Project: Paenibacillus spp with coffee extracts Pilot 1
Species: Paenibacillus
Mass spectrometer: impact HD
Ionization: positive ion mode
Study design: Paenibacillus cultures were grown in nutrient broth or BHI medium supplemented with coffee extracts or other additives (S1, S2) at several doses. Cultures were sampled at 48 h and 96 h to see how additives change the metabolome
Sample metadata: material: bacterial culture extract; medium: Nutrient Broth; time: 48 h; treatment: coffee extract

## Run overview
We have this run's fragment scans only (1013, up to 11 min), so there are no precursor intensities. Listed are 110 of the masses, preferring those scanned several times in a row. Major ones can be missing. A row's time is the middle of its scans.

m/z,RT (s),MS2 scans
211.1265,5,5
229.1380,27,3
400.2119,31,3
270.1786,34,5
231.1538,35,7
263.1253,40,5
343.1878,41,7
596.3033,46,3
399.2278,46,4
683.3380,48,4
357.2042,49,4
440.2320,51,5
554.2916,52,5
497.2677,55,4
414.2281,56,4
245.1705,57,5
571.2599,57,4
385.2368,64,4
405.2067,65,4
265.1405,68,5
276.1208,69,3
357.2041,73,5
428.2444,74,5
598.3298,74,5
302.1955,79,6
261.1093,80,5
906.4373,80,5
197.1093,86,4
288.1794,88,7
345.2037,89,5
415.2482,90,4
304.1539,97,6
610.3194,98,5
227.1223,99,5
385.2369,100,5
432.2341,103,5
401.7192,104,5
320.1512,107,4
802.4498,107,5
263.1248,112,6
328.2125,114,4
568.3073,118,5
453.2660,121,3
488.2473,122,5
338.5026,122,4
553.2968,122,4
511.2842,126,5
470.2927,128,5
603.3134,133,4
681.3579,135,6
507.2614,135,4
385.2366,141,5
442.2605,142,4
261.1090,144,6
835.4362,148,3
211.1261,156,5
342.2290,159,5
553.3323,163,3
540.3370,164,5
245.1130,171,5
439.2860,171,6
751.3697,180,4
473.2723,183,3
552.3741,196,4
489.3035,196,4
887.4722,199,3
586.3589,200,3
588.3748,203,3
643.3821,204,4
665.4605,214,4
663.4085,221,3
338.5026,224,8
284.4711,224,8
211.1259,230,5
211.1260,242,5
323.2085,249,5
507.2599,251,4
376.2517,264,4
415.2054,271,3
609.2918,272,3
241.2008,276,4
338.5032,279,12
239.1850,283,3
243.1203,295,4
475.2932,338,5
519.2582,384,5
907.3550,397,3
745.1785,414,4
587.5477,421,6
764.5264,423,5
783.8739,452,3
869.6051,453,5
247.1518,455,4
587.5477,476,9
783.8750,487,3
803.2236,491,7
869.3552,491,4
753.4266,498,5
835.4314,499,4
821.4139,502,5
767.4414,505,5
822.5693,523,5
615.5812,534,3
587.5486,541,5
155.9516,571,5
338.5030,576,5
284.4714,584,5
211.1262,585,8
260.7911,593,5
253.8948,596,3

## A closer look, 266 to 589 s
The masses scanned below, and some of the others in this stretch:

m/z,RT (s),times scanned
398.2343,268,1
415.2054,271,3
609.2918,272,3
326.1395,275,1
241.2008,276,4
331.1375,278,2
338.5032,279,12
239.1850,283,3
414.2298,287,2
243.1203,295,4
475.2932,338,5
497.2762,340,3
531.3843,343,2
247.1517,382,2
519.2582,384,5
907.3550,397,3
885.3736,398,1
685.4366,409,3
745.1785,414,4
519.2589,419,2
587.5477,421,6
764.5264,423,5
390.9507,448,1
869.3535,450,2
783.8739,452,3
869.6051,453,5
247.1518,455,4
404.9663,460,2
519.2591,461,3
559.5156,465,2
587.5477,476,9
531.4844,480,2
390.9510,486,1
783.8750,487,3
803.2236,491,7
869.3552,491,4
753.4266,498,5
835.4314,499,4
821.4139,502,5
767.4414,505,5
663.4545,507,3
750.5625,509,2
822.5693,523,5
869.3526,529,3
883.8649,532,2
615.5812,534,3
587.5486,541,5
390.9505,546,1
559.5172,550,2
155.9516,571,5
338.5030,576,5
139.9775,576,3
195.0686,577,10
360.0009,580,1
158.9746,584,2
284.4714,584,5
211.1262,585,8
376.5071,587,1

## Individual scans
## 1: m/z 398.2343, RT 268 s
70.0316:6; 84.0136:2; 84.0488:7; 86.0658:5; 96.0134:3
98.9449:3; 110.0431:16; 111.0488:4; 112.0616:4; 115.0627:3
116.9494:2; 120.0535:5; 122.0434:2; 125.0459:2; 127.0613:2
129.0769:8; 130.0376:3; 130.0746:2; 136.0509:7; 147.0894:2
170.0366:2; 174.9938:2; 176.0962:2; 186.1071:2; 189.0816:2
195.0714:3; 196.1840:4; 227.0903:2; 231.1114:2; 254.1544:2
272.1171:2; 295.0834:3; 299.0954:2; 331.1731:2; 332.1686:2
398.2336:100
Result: Best ion formula, uncertain: C24H32NO4+. This scan alone may not settle the call.

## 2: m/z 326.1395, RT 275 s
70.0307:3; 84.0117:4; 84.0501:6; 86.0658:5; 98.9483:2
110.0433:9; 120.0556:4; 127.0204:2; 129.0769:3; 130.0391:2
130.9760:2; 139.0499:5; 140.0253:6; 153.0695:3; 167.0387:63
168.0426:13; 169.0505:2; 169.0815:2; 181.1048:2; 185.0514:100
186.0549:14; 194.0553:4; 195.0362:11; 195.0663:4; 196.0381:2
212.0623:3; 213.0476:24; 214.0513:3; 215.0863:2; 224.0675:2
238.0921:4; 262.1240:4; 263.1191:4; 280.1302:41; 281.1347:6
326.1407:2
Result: Best ion formula, uncertain: C19H20NO4+. Some main peaks are unassigned, so the spectrum may be mixed.

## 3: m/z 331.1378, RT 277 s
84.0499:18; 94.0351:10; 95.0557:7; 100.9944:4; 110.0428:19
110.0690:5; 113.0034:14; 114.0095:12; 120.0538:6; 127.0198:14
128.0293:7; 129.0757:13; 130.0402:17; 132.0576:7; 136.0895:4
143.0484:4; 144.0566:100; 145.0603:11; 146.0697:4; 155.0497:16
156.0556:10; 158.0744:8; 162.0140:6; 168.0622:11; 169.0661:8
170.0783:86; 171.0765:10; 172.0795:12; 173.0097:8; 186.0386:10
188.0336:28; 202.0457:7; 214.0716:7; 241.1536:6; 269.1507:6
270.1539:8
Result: By mass alone: 171.0765 C7H11N2O3+.

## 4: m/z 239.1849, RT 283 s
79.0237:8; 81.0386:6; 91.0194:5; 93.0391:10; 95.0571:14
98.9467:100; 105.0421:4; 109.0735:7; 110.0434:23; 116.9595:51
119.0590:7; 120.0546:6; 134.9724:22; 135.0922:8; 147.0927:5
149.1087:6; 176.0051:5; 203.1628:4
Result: Reads as inorganic or metal-containing ion.

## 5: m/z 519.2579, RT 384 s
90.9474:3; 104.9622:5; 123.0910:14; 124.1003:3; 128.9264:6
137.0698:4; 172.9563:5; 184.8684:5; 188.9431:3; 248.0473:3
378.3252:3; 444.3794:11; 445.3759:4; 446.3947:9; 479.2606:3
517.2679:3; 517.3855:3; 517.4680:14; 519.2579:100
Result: Best ion formula, uncertain: C27H34F3N4O3+. This scan alone may not settle the call.

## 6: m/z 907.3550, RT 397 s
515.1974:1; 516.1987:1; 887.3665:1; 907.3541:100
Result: Best ion formula, uncertain: C42H60NaO20+. This scan alone may not settle the call.
Peaks:
  m/z 515.1974 C20H35O15+
  m/z 907.3541 C42H60NaO20+ (precursor)

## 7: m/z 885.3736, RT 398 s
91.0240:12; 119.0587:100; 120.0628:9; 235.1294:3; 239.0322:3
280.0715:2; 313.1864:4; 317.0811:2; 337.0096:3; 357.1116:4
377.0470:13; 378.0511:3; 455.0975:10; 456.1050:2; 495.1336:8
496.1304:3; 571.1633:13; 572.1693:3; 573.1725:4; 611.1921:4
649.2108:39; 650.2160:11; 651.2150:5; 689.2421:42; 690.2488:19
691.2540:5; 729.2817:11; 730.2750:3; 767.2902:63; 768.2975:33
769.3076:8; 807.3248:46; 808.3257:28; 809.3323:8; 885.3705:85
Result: Best ion formula, uncertain: C42H61O20+. This ion alone may not settle the call.
Peaks:
  m/z 313.1864 C13H29O8+
  m/z 357.1116 C23H17O4+
  m/z 455.0975 C23H19O10+
  m/z 495.1336 C19H27O15+
  m/z 571.1633 C25H31O15+
  m/z 649.2108 C31H37O15+
  m/z 690.2488 C34H42O15+•
  m/z 729.2817 C30H49O20+
  m/z 767.2902 C40H47O15+
  m/z 768.2975 C40H48O15+•
  m/z 769.3076 C40H49O15+
  m/z 807.3248 C36H55O20+ (loss of C6H6)
  m/z 885.3705 C42H61O20+ (precursor)

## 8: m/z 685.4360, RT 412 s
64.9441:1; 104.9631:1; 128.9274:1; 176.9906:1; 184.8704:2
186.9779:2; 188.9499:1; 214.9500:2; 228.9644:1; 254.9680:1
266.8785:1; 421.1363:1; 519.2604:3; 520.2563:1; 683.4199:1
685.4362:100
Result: Best ion formula, uncertain: C42H63NaO4P+. This ion alone may not settle the call.

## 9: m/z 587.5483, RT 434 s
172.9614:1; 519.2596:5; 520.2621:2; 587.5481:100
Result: Reads as inorganic or metal-containing ion. This scan alone may not settle the call.

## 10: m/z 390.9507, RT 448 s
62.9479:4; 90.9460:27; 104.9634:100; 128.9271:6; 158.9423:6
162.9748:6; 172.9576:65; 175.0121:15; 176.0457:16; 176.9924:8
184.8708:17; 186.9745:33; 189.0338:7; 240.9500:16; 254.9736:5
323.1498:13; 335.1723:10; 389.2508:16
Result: Reads as inorganic or metal-containing ion.

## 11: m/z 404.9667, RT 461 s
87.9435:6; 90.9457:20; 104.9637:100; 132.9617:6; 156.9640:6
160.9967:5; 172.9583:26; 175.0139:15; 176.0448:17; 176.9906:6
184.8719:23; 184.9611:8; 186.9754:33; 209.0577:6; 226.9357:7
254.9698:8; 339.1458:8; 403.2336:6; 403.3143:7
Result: Reads as inorganic or metal-containing ion.

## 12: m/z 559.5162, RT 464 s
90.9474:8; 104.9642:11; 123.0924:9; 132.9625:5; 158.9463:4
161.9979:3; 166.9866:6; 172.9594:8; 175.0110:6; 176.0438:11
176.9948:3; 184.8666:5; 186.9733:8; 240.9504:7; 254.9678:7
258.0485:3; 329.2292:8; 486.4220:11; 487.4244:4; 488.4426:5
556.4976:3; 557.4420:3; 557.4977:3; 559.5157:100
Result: Reads as inorganic or metal-containing ion. This scan alone may not settle the call.

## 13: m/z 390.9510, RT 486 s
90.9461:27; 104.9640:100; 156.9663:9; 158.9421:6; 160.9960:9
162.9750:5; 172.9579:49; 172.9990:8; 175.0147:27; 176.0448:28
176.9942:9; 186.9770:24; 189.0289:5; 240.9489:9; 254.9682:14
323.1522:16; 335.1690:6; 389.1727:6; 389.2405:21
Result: Reads as inorganic or metal-containing ion.

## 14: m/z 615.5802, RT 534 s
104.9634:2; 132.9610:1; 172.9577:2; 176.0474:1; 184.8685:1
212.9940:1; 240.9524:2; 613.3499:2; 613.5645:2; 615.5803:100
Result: Reads as inorganic or metal-containing ion.

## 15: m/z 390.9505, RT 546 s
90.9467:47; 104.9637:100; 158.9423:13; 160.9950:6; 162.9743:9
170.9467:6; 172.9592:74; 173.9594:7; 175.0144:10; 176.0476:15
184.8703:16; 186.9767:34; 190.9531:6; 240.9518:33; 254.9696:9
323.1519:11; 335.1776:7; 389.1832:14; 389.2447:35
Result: Reads as inorganic or metal-containing ion.

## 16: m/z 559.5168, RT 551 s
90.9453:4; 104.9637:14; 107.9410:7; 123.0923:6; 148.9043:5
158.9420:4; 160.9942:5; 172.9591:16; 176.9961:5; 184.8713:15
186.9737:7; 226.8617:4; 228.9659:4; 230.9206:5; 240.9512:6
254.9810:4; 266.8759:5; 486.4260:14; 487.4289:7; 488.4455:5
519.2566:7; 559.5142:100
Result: Reads as inorganic or metal-containing ion.

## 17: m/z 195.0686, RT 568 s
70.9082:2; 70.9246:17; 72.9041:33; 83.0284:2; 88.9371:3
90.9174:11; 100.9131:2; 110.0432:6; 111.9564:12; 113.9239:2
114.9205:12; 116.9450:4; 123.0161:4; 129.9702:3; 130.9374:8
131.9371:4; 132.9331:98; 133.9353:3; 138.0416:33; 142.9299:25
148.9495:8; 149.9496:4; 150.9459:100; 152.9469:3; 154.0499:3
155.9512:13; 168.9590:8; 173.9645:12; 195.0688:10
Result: Reads as inorganic or metal-containing ion.

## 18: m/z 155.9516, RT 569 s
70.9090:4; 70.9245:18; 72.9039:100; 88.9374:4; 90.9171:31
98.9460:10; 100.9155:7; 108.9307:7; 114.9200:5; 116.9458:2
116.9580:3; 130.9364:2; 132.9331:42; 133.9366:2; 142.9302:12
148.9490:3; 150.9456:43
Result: Reads as inorganic or metal-containing ion.

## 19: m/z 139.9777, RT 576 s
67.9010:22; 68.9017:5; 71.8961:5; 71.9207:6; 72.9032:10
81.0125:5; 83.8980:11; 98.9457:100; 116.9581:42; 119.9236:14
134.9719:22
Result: Reads as inorganic or metal-containing ion.

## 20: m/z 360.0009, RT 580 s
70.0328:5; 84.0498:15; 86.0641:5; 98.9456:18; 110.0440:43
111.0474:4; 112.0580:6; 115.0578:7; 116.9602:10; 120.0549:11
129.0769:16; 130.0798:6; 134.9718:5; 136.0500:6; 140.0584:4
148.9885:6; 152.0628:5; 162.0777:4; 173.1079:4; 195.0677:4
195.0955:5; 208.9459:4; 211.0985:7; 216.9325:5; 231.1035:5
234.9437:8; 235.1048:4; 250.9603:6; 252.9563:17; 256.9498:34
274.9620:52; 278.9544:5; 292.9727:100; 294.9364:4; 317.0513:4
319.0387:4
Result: Tentative formulas, best first: C10H13NNaO8P2+, score 0.09.

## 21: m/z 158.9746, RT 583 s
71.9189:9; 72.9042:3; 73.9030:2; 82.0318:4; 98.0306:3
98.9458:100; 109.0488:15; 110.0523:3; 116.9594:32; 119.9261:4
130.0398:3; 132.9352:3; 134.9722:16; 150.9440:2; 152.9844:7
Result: Reads as inorganic or metal-containing ion.

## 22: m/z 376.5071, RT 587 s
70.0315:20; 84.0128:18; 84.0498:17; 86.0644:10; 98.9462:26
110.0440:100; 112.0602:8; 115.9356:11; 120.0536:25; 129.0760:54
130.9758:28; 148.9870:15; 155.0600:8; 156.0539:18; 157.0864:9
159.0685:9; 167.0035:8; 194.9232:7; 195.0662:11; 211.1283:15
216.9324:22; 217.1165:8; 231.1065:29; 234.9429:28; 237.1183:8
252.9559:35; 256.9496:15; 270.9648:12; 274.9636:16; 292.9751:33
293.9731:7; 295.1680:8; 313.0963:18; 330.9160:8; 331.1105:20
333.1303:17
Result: Reads as inorganic or metal-containing ion. This scan alone may not settle the call.

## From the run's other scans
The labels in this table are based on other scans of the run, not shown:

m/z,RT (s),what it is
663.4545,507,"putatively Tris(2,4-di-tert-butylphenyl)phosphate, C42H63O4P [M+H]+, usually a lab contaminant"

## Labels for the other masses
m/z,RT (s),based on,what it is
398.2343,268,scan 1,tentatively C24H32NO4+
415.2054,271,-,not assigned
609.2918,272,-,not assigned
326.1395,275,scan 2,tentatively C19H20NO4+ (the spectrum may be mixed)
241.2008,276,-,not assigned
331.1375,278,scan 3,not assigned
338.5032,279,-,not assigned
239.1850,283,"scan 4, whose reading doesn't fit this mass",not assigned
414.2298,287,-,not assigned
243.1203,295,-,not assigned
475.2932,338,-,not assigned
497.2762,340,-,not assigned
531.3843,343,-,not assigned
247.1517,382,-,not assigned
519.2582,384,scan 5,tentatively C27H34F3N4O3+
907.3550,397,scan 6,tentatively C42H60NaO20+
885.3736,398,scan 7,tentatively C42H61O20+
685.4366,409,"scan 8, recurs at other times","tentatively C42H63NaO4P+ (perhaps background, or a peak's tail)"
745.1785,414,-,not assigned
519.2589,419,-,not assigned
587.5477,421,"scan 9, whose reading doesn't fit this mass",not assigned
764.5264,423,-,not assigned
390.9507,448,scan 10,probably an inorganic or metal-containing ion
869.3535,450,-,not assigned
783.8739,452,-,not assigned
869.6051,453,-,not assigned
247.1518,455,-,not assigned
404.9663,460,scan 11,probably an inorganic or metal-containing ion
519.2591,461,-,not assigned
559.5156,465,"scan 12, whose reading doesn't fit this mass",not assigned
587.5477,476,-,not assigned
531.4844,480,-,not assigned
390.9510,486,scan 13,probably an inorganic or metal-containing ion
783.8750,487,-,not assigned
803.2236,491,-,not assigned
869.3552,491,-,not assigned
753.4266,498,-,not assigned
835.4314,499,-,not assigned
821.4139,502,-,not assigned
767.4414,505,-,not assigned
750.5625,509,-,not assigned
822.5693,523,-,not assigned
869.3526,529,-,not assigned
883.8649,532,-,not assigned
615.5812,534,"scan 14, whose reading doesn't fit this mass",not assigned
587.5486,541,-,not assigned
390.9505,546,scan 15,probably an inorganic or metal-containing ion
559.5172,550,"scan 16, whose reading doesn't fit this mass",not assigned
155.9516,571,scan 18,probably an inorganic or metal-containing ion
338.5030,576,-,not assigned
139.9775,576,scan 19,probably an inorganic or metal-containing ion
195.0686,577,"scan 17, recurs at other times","probably an inorganic or metal-containing ion (perhaps background, or a peak's tail)"
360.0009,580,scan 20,not assigned
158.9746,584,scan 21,probably an inorganic or metal-containing ion
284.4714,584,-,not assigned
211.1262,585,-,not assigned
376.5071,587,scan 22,probably an inorganic or metal-containing ion